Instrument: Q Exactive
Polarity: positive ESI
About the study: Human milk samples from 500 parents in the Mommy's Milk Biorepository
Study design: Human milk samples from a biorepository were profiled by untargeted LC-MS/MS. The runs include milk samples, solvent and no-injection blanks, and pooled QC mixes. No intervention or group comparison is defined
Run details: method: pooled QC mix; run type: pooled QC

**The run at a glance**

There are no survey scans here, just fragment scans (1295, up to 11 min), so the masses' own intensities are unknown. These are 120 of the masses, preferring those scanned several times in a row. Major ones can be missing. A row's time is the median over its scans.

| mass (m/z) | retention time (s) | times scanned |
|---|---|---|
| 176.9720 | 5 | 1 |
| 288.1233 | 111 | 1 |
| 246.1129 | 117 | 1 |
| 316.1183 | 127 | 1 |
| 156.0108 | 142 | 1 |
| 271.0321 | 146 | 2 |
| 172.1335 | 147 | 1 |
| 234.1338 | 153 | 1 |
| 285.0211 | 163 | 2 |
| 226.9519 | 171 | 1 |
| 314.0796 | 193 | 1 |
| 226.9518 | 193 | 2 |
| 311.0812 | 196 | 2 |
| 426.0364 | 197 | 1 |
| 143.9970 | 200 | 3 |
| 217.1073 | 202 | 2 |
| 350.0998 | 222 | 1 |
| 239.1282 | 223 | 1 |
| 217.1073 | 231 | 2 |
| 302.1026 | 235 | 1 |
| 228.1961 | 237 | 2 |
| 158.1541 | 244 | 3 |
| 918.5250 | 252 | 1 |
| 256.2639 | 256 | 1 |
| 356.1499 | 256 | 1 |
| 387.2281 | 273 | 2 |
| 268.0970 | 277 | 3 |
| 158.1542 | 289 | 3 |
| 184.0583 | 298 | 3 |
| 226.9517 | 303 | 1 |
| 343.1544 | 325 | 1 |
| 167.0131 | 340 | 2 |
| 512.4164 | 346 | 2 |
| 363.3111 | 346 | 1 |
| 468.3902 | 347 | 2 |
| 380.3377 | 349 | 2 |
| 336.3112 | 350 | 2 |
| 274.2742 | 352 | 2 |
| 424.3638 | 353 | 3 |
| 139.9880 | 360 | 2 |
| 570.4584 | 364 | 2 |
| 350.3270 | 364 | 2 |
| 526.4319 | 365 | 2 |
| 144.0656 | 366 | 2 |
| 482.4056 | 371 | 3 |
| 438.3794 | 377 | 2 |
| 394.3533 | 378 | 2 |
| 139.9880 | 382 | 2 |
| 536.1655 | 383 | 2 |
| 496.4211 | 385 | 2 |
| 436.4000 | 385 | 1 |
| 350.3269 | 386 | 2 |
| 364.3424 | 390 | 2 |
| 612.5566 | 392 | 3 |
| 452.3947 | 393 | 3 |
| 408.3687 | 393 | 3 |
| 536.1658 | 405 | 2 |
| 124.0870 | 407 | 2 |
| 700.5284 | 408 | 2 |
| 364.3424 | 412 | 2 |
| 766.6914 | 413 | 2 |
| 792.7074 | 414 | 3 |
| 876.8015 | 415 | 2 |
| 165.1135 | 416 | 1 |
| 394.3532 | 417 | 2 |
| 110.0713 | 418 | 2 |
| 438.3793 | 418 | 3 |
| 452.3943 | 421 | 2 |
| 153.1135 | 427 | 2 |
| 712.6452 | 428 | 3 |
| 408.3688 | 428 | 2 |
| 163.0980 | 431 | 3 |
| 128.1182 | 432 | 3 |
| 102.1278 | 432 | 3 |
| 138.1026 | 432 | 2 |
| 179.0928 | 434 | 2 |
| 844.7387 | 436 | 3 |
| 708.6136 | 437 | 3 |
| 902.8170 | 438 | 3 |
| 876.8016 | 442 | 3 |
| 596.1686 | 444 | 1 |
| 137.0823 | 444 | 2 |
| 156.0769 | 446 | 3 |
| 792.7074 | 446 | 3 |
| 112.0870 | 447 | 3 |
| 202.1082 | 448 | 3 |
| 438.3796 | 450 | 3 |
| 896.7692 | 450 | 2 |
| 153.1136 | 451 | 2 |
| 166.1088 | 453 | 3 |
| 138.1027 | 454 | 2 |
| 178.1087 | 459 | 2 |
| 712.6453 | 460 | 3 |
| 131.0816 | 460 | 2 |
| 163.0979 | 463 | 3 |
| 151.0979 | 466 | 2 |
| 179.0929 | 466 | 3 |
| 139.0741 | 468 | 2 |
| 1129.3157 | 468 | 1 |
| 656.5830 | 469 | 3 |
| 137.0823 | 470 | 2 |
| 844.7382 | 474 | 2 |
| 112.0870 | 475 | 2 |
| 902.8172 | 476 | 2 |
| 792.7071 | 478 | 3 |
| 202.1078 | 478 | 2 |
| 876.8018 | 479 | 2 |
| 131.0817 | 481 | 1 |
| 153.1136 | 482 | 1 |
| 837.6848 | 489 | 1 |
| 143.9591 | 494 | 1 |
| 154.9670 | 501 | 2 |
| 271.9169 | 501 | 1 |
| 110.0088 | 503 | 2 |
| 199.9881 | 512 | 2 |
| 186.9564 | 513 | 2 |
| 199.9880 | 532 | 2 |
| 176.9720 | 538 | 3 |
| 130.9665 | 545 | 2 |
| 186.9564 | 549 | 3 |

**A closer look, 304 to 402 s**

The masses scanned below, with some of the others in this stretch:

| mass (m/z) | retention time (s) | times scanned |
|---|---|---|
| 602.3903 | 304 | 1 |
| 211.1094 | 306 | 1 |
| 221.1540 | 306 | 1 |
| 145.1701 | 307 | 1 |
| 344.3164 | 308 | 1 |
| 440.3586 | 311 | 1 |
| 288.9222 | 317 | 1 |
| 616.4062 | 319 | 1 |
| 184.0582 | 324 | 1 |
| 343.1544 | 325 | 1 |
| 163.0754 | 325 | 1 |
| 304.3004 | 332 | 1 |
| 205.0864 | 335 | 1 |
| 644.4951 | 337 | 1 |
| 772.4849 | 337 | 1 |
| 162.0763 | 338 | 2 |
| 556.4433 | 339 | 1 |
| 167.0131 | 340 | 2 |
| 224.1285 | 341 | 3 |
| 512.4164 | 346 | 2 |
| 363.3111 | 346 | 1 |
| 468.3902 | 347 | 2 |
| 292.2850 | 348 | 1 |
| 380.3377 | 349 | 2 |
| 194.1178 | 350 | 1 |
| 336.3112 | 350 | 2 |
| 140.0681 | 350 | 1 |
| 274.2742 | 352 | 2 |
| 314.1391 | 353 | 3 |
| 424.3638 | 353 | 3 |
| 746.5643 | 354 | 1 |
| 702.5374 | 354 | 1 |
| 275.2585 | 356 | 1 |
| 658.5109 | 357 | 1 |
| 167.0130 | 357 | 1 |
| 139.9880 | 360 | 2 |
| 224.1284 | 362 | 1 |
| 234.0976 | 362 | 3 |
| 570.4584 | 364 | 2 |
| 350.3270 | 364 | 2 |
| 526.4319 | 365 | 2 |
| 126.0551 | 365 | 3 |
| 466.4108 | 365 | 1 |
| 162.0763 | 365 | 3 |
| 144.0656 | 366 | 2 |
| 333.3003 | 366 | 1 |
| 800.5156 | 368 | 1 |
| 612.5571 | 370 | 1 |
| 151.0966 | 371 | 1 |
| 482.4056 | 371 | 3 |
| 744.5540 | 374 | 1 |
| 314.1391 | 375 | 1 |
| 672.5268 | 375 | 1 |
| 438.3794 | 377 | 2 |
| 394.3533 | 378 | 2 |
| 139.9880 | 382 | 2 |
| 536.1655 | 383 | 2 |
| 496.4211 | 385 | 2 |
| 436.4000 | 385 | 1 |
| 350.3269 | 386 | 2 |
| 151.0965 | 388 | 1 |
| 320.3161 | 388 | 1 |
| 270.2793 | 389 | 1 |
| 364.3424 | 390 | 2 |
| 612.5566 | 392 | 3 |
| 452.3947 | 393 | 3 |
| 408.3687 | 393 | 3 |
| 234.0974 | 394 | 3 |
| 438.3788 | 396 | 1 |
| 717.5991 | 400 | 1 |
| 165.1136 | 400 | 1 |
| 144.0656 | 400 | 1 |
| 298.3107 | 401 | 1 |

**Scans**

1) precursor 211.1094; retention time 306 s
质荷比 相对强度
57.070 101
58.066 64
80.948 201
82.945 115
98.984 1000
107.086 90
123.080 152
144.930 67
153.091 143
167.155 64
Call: C8H20O4P+; most likely C8H19O4P as [M+H]+. No structure assigned. Estimated probability 0.97. Class: Organic phosphoric acids and derivatives.
Peak assignments:
  57.070 C4H9+
  98.984 H4O4P+
  107.086 C8H11+
  123.080 C8H11O+

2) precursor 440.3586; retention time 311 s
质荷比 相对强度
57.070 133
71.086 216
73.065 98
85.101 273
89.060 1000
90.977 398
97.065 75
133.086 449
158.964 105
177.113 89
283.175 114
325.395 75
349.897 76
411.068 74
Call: [M+NH4]+ of C22H46O7; a weak lead is CCCCCCCCCCOCCOCCOCCOCCOCCOCCO or something close to it. Estimated probability 0.62. Class: Organooxygen compounds.
Peak assignments:
  57.070 C4H9+
  71.086 C5H11+
  73.065 C4H9O+
  85.101 C6H13+
  89.060 C4H9O2+
  97.065 C6H9O+
  133.086 C6H13O3+
  177.113 C8H17O4+
  283.175 C12H27O7+

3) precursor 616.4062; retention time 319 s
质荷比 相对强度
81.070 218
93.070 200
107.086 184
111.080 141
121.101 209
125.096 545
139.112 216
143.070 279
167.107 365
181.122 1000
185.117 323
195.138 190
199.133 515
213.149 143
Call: C32H58NO10+; most likely C32H54O10 as [M+NH4]+. No structure assigned. Estimated probability 0.97. Class: Carboxylic acids and derivatives.
Peak assignments:
  81.070 C6H9+
  93.070 C7H9+
  107.086 C8H11+
  111.080 C7H11O+
  121.101 C9H13+
  125.096 C8H13O+
  139.112 C9H15O+
  143.070 C7H11O3+
  167.107 C10H15O2+
  181.122 C11H17O2+
  185.117 C10H17O3+
  195.138 C12H19O2+
  199.133 C11H19O3+
  213.149 C12H21O3+

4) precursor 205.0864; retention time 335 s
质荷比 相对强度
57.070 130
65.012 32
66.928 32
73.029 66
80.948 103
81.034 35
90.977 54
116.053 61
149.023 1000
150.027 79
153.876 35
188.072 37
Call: The ion is C12H13O3+. Estimated probability 0.92.
Peak assignments:
  57.070 C4H9+
  73.029 C3H5O2+
  149.023 C8H5O3+ (C4H8 lost)
Ranked candidates for C12H14O4 [M+H-H2O]+:
  0.22 Diethyl phthalate, CCOC(=O)c1ccccc1C(=O)OCC
  0.05 Monobutyl phthalate, CCCCOC(=O)c1ccccc1C(=O)O
  0.73 not listed

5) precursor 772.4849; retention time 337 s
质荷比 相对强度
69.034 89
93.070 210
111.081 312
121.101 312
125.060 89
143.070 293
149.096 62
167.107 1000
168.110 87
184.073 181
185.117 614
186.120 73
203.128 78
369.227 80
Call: C40H70NO13+; most likely C40H66O13 as [M+NH4]+. No structure assigned. Estimated probability 0.95.
Peak assignments:
  69.034 C4H5O+
  93.070 C7H9+
  111.081 C7H11O+
  121.101 C9H13+
  125.060 C7H9O2+
  143.070 C7H11O3+
  149.096 C10H13O+
  167.107 C10H15O2+
  185.117 C10H17O3+
  203.128 C10H19O4+
  369.227 C20H33O6+
Ranked candidates for C40H66O13 [M+NH4]+:
  0.16 CC(O)CC1CCC(C(C)C(=O)OC(C)CC2CCC(C(C)C(=O)OC(C)CC3CCC(C(C)C(=O)OC(C)CC4CCC(C(C)C(=O)O)O4)O3)O2)O1 (in silico)
  0.84 not listed

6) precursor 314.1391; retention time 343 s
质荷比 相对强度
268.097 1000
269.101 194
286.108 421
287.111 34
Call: [M+H]+ of C18H19NO4: Coumarin 314, CCOC(=O)c1cc2cc3c4c(c2oc1=O)CCCN4CCC3. Estimated probability 0.94.
Peak assignments:
  268.097 C16H14NO3+ (C2H6O lost)
  286.108 C16H16NO4+ (C2H4 lost)
Ranked candidates for C18H19NO4 [M+H]+:
  0.94 Coumarin 314, CCOC(=O)c1cc2cc3c4c(c2oc1=O)CCCN4CCC3
  0.06 not listed

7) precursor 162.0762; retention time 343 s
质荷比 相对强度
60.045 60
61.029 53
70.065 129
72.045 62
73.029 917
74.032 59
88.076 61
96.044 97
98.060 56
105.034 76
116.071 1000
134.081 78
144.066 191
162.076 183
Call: The ion is C6H12NO4+. Estimated probability 1.00.
Peak assignments:
  60.045 C2H6NO+
  61.029 C2H5O2+
  70.065 C4H8N+ (C2H4O4 lost)
  72.045 C3H6NO+ (C3H6O3 lost)
  73.029 C3H5O2+ (C3H7NO2 lost)
  88.076 C4H10NO+ (C2H2O3 lost)
  96.044 C5H6NO+
  98.060 C5H8NO+ (CH2O2 + H2O lost)
  116.071 C5H10NO2+ (CH2O2 lost)
  134.081 C5H12NO3+ (CO lost)
  144.066 C6H10NO3+ (H2O lost)
  162.076 precursor

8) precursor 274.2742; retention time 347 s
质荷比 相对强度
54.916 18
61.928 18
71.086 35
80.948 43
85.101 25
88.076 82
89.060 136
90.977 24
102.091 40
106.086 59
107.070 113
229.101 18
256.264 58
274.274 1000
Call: The ion is C16H36NO2+. Estimated probability 0.99. Class: Fatty Acyls.
Peak assignments:
  71.086 C5H11+
  85.101 C6H13+
  256.264 C16H34NO+ (H2O lost)
  274.274 precursor

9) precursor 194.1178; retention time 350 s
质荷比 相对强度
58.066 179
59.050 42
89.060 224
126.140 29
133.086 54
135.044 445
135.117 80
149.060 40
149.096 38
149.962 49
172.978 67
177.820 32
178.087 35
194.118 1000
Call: The ion is C11H16NO2+. Estimated probability 0.99.
Peak assignments:
  58.066 C3H8N+
  59.050 C3H7O+
  135.044 C8H7O2+ (C3H9N lost)
  135.117 C10H15+ (CHNO2 lost)
  149.060 C9H9O2+ (C2H7N lost)
  149.096 C10H13O+ (CH3NO lost)
  178.087 C10H12NO2+ (CH4 lost)
  194.118 precursor
Ranked candidates:
  0.22 (3-carboxyphenyl)methyl-trimethylazanium, C[N+](C)(C)Cc1cccc(C(=O)O)c1 as [M]+
  0.17 (4-carboxyphenyl)methyl-trimethylazanium, C[N+](C)(C)Cc1ccc(C(=O)O)cc1 as [M]+
  0.11 1,3-Benzodioxolylbutanamine, CCC(N)Cc1ccc2c(c1)OCO2 as [M+H]+
  0.03 C[N+](C)(C)CC(=O)c1ccc(O)cc1 as [M]+ (in silico)
  0.47 not listed

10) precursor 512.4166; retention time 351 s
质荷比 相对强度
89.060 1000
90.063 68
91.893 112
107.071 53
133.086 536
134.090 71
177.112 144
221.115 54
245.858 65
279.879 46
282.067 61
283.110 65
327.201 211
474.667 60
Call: C26H58NO8+; most likely C26H54O8 as [M+NH4]+. No structure assigned. Estimated probability 0.93.
Peak assignments:
  89.060 C4H9O2+
  107.071 C4H11O3+
  133.086 C6H13O3+
  177.112 C8H17O4+
  327.201 C14H31O8+

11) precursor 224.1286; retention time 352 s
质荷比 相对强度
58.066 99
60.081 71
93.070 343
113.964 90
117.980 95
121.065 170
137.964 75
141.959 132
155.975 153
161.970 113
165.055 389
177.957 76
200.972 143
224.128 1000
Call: The ion is C12H18NO3+. Estimated probability 1.00.
Peak assignments:
  58.066 C3H8N+
  60.081 C3H10N+
  93.070 C7H9+
  121.065 C8H9O+
  165.055 C9H9O3+ (C3H9N lost)
  224.128 precursor

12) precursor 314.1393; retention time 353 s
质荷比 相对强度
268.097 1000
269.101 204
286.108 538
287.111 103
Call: [M+H]+ of C18H19NO4: Coumarin 314, CCOC(=O)c1cc2cc3c4c(c2oc1=O)CCCN4CCC3. Estimated probability 0.93.
Peak assignments:
  268.097 C16H14NO3+ (C2H6O lost)
  286.108 C16H16NO4+ (C2H4 lost)
Ranked candidates for C18H19NO4 [M+H]+:
  0.93 Coumarin 314, CCOC(=O)c1cc2cc3c4c(c2oc1=O)CCCN4CCC3
  0.07 not listed

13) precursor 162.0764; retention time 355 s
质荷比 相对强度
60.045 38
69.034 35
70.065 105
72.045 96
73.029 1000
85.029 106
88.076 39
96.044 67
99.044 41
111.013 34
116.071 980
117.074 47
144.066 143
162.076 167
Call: The ion is C6H12NO4+. Estimated probability 1.00.
Peak assignments:
  70.065 C4H8N+ (C2H4O4 lost)
  72.045 C3H6NO+ (C3H6O3 lost)
  73.029 C3H5O2+ (C3H7NO2 lost)
  85.029 C4H5O2+ (C2H7NO2 lost)
  96.044 C5H6NO+
  99.044 C5H7O2+ (CH5NO2 lost)
  116.071 C5H10NO2+ (CH2O2 lost)
  144.066 C6H10NO3+ (H2O lost)
  162.076 precursor

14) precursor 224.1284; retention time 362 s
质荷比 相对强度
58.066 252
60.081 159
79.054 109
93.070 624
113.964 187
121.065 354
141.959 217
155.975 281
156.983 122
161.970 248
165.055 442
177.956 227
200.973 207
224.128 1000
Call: The ion is C12H18NO3+. Estimated probability 0.95.
Peak assignments:
  58.066 C3H8N+
  60.081 C3H10N+
  79.054 C6H7+
  93.070 C7H9+
  121.065 C8H9O+
  165.055 C9H9O3+ (C3H9N lost)
  224.128 precursor

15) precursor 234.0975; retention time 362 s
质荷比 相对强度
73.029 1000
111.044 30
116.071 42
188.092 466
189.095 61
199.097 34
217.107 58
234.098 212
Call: The ion is C9H16NO6+. Estimated probability 0.99.
Peak assignments:
  73.029 C3H5O2+
  116.071 C5H10NO2+
  188.092 C8H14NO4+ (CH2O2 lost)
  234.098 precursor
Ranked candidates for C9H15NO6 [M+H]+:
  0.42 2-[bis(2-formyloxyethyl)amino]ethyl formate, O=COCCN(CCOC=O)CCOC=O
  0.05 3-[bis(2-formyloxyethyl)amino]propanoic acid, O=COCCN(CCOC=O)CCC(=O)O
  0.04 3-[bis(2-carboxyethyl)amino]propanoic acid, O=C(O)CCN(CCC(=O)O)CCC(=O)O
  0.49 not listed

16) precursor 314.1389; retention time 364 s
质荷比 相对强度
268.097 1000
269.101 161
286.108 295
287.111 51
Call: Likely Coumarin 314, CCOC(=O)c1cc2cc3c4c(c2oc1=O)CCCN4CCC3 (C18H19NO4, [M+H]+). Estimated probability 0.84. Class: Coumarins and derivatives. A better scan would help confirm this.
Peak assignments:
  268.097 C16H14NO3+ (C2H6O lost)
  286.108 C16H16NO4+ (C2H4 lost)
Ranked candidates for C18H19NO4 [M+H]+:
  0.84 Coumarin 314, CCOC(=O)c1cc2cc3c4c(c2oc1=O)CCCN4CCC3
  0.16 not listed

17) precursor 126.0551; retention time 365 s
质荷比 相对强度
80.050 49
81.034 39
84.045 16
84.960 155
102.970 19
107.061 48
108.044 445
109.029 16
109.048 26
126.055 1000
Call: C6H8NO2+; most likely C6H7NO2 as [M+H]+. No structure assigned. Estimated probability 0.96. Class: Phenols.
Peak assignments:
  80.050 C5H6N+ (CH2O2 lost)
  81.034 C5H5O+ (CH3NO lost)
  108.044 C6H6NO+ (H2O lost)
  126.055 precursor
Ranked candidates for C6H7NO2 [M+H]+:
  0.11 4-aminobenzene-1,3-diol, Nc1ccc(O)cc1O
  0.11 4-Aminocatechol, Nc1ccc(O)c(O)c1
  0.07 3-aminobenzene-1,2-diol, Nc1cccc(O)c1O
  0.05 2-aminobenzene-1,3-diol, Nc1c(O)cccc1O
  0.04 aminohydroquinone, Nc1cc(O)ccc1O
  0.62 not listed

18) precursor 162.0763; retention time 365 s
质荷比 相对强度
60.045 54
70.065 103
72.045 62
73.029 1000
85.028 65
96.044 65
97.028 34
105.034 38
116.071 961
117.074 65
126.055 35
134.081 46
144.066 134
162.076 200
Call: The ion is C6H12NO4+. Estimated probability 1.00.
Peak assignments:
  60.045 C2H6NO+
  70.065 C4H8N+ (C2H4O4 lost)
  72.045 C3H6NO+ (C3H6O3 lost)
  73.029 C3H5O2+ (C3H7NO2 lost)
  85.028 C4H5O2+ (C2H7NO2 lost)
  96.044 C5H6NO+
  116.071 C5H10NO2+ (CH2O2 lost)
  134.081 C5H12NO3+ (CO lost)
  144.066 C6H10NO3+ (H2O lost)
  162.076 precursor

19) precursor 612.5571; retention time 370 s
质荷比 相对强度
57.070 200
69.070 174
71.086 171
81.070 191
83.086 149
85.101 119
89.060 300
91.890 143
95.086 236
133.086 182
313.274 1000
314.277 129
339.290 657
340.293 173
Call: C37H74NO5+; most likely C37H70O5 as [M+NH4]+. No structure assigned. Estimated probability 0.96.
Peak assignments:
  57.070 C4H9+
  69.070 C5H9+
  71.086 C5H11+
  81.070 C6H9+
  83.086 C6H11+
  85.101 C6H13+
  95.086 C7H11+
  313.274 C19H37O3+
  339.290 C21H39O3+

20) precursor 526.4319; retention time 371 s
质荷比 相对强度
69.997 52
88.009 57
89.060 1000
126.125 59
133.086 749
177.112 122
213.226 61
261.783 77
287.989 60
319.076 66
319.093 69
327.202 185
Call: C27H60NO8+; most likely C27H56O8 as [M+NH4]+. No structure assigned. Estimated probability 0.96.
Peak assignments:
  327.202 C14H31O8+
Ranked candidates for C27H56O8 [M+NH4]+:
  0.19 CCCCCCCCCCCCCOCCOCCOCCOCCOCCOCCOCCO
  0.10 CCCCCCCCCCCC(C)OCCOCCOCCOCCOCCOCCOCCO (in silico)
  0.71 not listed

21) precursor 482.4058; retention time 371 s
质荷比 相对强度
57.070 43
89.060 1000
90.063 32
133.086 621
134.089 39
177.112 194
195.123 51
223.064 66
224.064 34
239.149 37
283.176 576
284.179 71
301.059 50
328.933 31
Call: C25H56NO7+; most likely C25H52O7 as [M+NH4]+. No structure assigned. Estimated probability 0.91.
Peak assignments:
  57.070 C4H9+
  195.123 C8H19O5+
  283.176 C12H27O7+
Ranked candidates for C25H52O7 [M+NH4]+:
  0.28 CCCCCCCCCCCCCOCCOCCOCCOCCOCCOCCO
  0.06 CCCCCCCCCCCC(C)OCCOCCOCCOCCOCCOCCO (in silico)
  0.66 not listed

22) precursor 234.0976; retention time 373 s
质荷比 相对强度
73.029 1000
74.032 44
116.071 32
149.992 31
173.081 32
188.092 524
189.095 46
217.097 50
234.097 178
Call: The ion is C9H16NO6+. Estimated probability 0.99.
Peak assignments:
  73.029 C3H5O2+
  188.092 C8H14NO4+ (CH2O2 lost)
  234.097 precursor
Ranked candidates for C9H15NO6 [M+H]+:
  0.42 2-[bis(2-formyloxyethyl)amino]ethyl formate, O=COCCN(CCOC=O)CCOC=O
  0.05 3-[bis(2-formyloxyethyl)amino]propanoic acid, O=COCCN(CCOC=O)CCC(=O)O
  0.04 3-[bis(2-carboxyethyl)amino]propanoic acid, O=C(O)CCN(CCC(=O)O)CCC(=O)O
  0.49 not listed

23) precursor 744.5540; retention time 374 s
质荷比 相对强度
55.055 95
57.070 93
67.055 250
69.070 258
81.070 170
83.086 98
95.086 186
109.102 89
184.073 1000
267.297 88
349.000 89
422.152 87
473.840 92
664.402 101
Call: The ion is C41H79NO8P+. Estimated probability 0.98.
Peak assignments:
  55.055 C4H7+
  57.070 C4H9+
  67.055 C5H7+
  69.070 C5H9+
  81.070 C6H9+
  83.086 C6H11+
  95.086 C7H11+
  109.102 C8H13+
  184.073 C5H15NO4P+

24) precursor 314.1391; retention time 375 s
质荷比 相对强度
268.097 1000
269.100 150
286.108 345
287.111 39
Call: [M+H]+ of C18H19NO4: Coumarin 314, CCOC(=O)c1cc2cc3c4c(c2oc1=O)CCCN4CCC3. Estimated probability 0.93.
Peak assignments:
  268.097 C16H14NO3+ (C2H6O lost)
  286.108 C16H16NO4+ (C2H4 lost)
Ranked candidates for C18H19NO4 [M+H]+:
  0.93 Coumarin 314, CCOC(=O)c1cc2cc3c4c(c2oc1=O)CCCN4CCC3
  0.07 not listed

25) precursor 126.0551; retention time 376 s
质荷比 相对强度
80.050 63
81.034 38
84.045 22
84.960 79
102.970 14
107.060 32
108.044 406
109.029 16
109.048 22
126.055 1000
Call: C6H8NO2+; most likely C6H7NO2 as [M+H]+. No structure assigned. Estimated probability 0.96. Class: Phenols.
Peak assignments:
  80.050 C5H6N+ (CH2O2 lost)
  81.034 C5H5O+ (CH3NO lost)
  84.045 C4H6NO+ (C2H2O lost)
  108.044 C6H6NO+ (H2O lost)
  126.055 precursor
Ranked candidates for C6H7NO2 [M+H]+:
  0.11 4-aminobenzene-1,3-diol, Nc1ccc(O)cc1O
  0.11 4-Aminocatechol, Nc1ccc(O)c(O)c1
  0.07 3-aminobenzene-1,2-diol, Nc1cccc(O)c1O
  0.05 2-aminobenzene-1,3-diol, Nc1c(O)cccc1O
  0.04 aminohydroquinone, Nc1cc(O)ccc1O
  0.62 not listed

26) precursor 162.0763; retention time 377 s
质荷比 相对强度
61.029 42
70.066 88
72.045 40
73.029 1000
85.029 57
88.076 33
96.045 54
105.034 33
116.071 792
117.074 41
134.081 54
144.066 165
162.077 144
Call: The ion is C6H12NO4+. Estimated probability 1.00.
Peak assignments:
  61.029 C2H5O2+
  70.066 C4H8N+ (C2H4O4 lost)
  73.029 C3H5O2+ (C3H7NO2 lost)
  85.029 C4H5O2+ (C2H7NO2 lost)
  96.045 C5H6NO+
  116.071 C5H10NO2+ (CH2O2 lost)
  134.081 C5H12NO3+ (CO lost)
  144.066 C6H10NO3+ (H2O lost)
  162.077 precursor

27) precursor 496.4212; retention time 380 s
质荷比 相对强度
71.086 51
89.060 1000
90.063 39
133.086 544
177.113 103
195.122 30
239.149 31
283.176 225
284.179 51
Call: C26H58NO7+; most likely C26H54O7 as [M+NH4]+. No structure assigned. Estimated probability 0.90.
Peak assignments:
  71.086 C5H11+
  283.176 C12H27O7+

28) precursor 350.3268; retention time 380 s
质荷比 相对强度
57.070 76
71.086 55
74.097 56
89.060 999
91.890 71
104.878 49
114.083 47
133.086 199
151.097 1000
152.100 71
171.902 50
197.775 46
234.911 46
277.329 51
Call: C19H44NO4+; most likely C19H40O4 as [M+NH4]+. No structure assigned. Estimated probability 0.92. Class: Organooxygen compounds.
Peak assignments:
  57.070 C4H9+
  71.086 C5H11+
  151.097 C6H15O4+
Ranked candidates for C19H40O4 [M+NH4]+:
  0.50 2-[2-(2-tridecoxyethoxy)ethoxy]ethanol, CCCCCCCCCCCCCOCCOCCOCCO
  0.09 2-[2-(2-tridecan-2-yloxyethoxy)ethoxy]ethanol, CCCCCCCCCCCC(C)OCCOCCOCCO
  0.41 not listed

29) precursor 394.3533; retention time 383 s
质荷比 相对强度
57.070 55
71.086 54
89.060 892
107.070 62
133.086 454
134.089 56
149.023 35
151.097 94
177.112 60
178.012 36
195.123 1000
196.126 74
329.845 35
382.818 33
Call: C21H48NO5+; most likely C21H44O5 as [M+NH4]+. No structure assigned. Estimated probability 0.97.
Peak assignments:
  57.070 C4H9+
  71.086 C5H11+
  107.070 C4H11O3+
  151.097 C6H15O4+
  195.123 C8H19O5+
Ranked candidates for C21H44O5 [M+NH4]+:
  0.13 2-[2-[2-(2-tridecoxyethoxy)ethoxy]ethoxy]ethanol, CCCCCCCCCCCCCOCCOCCOCCOCCO
  0.06 2-[2-[2-(2-tridecan-7-yloxyethoxy)ethoxy]ethoxy]ethanol, CCCCCCC(CCCCCC)OCCOCCOCCOCCO
  0.04 CCCCCCCCCCCC(C)OCCOCCOCCOCCO (in silico)
  0.77 not listed

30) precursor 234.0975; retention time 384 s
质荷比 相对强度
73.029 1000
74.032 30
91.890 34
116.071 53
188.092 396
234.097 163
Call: The ion is C9H16NO6+. Estimated probability 0.99. Class: Carboxylic acids and derivatives.
Peak assignments:
  73.029 C3H5O2+
  116.071 C5H10NO2+
  188.092 C8H14NO4+ (CH2O2 lost)
  234.097 precursor
Ranked candidates for C9H15NO6 [M+H]+:
  0.42 2-[bis(2-formyloxyethyl)amino]ethyl formate, O=COCCN(CCOC=O)CCOC=O
  0.05 3-[bis(2-formyloxyethyl)amino]propanoic acid, O=COCCN(CCOC=O)CCC(=O)O
  0.04 3-[bis(2-carboxyethyl)amino]propanoic acid, O=C(O)CCN(CCC(=O)O)CCC(=O)O
  0.49 not listed

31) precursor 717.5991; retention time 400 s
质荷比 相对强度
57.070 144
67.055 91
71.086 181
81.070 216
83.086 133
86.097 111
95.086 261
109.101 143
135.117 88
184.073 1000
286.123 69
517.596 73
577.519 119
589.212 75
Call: Small ions: 135.117 C10H15+, 109.101 C8H13+, 95.086 C7H11+, 86.097 C5H12N+, 83.086 C6H11+, 81.070 C6H9+, 71.086 C5H11+, 67.055 C5H7+, 57.070 C4H9+.

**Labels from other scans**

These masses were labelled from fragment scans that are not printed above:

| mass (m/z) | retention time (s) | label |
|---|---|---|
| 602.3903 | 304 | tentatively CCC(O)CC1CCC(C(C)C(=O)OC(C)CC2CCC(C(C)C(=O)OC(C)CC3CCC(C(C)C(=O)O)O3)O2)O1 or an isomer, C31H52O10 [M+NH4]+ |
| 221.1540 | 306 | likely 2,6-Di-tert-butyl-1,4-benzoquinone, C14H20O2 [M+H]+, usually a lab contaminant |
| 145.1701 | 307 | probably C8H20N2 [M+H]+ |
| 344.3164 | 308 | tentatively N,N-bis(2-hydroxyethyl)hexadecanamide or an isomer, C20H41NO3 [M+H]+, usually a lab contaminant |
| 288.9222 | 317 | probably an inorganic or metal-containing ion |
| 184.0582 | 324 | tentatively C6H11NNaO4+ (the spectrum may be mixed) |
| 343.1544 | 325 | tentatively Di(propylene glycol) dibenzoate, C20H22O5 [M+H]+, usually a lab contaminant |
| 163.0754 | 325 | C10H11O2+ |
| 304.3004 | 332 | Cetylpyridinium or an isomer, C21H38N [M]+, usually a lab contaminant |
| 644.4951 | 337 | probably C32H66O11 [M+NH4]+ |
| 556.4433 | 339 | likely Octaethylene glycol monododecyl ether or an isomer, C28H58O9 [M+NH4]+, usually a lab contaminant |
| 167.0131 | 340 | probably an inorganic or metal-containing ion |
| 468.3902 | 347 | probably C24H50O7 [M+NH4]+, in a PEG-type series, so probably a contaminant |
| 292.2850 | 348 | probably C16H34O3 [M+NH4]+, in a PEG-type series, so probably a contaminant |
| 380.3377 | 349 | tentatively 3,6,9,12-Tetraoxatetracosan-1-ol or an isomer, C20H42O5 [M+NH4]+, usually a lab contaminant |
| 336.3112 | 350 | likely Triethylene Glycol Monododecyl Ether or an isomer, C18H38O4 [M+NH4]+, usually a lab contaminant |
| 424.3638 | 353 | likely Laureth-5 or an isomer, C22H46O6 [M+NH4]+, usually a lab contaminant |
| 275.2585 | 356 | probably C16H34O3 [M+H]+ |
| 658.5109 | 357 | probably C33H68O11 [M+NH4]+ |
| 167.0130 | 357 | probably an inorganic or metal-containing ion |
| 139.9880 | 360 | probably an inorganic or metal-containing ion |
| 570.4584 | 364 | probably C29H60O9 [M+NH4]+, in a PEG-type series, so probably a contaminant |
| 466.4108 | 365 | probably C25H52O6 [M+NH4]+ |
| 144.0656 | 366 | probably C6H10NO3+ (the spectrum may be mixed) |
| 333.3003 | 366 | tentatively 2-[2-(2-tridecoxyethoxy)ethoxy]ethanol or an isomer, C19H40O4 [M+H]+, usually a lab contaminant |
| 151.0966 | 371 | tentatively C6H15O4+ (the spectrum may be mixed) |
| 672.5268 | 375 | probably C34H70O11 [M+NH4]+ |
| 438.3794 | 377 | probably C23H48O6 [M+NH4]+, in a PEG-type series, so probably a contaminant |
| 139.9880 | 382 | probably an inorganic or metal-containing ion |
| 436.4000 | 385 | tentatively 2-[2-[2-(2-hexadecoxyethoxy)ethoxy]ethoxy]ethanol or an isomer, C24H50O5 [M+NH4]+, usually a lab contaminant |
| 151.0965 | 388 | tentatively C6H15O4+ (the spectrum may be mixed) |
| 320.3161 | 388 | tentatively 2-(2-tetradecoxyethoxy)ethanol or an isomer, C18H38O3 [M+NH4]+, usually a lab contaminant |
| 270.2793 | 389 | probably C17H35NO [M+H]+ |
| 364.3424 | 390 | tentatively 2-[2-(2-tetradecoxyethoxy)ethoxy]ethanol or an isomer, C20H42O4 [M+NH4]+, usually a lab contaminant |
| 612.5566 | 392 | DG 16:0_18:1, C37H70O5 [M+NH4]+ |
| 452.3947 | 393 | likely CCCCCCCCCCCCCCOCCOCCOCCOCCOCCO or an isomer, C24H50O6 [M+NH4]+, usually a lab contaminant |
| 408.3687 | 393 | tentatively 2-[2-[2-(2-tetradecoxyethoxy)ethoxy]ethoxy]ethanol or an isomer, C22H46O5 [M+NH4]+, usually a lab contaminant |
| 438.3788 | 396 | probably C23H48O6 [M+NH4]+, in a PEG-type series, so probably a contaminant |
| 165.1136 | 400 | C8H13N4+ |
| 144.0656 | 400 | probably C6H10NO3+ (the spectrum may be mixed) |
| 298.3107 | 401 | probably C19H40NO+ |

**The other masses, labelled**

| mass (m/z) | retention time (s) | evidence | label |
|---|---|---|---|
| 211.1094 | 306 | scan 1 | probably C8H19O4P [M+H]+ |
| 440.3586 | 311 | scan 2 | tentatively CCCCCCCCCCOCCOCCOCCOCCOCCOCCO or an isomer, C22H46O7 [M+NH4]+, usually a lab contaminant |
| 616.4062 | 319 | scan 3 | probably C32H54O10 [M+NH4]+ |
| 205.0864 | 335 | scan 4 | C12H13O3+ |
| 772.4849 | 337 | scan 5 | probably C40H66O13 [M+NH4]+ |
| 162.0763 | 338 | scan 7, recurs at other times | C6H12NO4+ (perhaps background, or a peak's tail) |
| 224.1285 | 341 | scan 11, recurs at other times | C12H18NO3+ (perhaps background, or a peak's tail) |
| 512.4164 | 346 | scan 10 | probably C26H54O8 [M+NH4]+, in a PEG-type series, so probably a contaminant |
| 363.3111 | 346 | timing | probably [M+H]+ of the molecule that gives 380.3377 (tentatively 3,6,9,12-Tetraoxatetracosan-1-ol or an isomer), usually a lab contaminant |
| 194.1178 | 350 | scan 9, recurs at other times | C11H16NO2+ (perhaps background, or a peak's tail) |
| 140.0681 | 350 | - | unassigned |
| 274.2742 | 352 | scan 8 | C16H36NO2+ |
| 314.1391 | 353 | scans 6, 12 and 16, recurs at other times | Coumarin 314, C18H19NO4 [M+H]+, usually a lab contaminant (perhaps background, or a peak's tail) |
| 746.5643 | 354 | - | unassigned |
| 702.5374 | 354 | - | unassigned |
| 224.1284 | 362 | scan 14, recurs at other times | C12H18NO3+ (perhaps background, or a peak's tail) |
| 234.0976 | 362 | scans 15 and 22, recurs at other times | C9H16NO6+ (perhaps background, or a peak's tail) |
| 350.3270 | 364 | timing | probably [M+NH4]+ of the molecule that gives 333.3003 (tentatively 2-[2-(2-tridecoxyethoxy)ethoxy]ethanol or an isomer), usually a lab contaminant |
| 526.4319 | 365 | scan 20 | probably C27H56O8 [M+NH4]+, in a PEG-type series, so probably a contaminant |
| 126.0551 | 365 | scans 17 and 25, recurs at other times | probably C6H7NO2 [M+H]+ (perhaps background, or a peak's tail) |
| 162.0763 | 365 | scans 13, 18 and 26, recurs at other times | C6H12NO4+ (perhaps background, or a peak's tail) |
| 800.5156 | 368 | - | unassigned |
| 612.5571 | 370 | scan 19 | probably C37H70O5 [M+NH4]+ |
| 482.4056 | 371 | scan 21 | probably C25H52O7 [M+NH4]+, in a PEG-type series, so probably a contaminant |
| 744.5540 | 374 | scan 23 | C41H79NO8P+ |
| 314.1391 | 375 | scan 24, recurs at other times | Coumarin 314, C18H19NO4 [M+H]+, usually a lab contaminant (perhaps background, or a peak's tail) |
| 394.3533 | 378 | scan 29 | probably C21H44O5 [M+NH4]+, in a PEG-type series, so probably a contaminant |
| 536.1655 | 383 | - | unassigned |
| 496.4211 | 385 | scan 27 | probably C26H54O7 [M+NH4]+, in a PEG-type series, so probably a contaminant |
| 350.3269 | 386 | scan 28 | probably C19H40O4 [M+NH4]+, in a PEG-type series, so probably a contaminant |
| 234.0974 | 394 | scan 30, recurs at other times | C9H16NO6+ (perhaps background, or a peak's tail) |
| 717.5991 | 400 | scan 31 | unassigned |

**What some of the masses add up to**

- At 349 s, 2 masses probably come from one molecule, tentatively 3,6,9,12-Tetraoxatetracosan-1-ol or an isomer (C20H42O5), usually a lab contaminant: 380.3377 [M+NH4]+ and 363.3111 [M+H]+.
- At 366 s, 2 masses probably come from one molecule, tentatively 2-[2-(2-tridecoxyethoxy)ethoxy]ethanol or an isomer (C19H40O4), usually a lab contaminant: 333.3003 [M+H]+ and 350.3270 [M+NH4]+.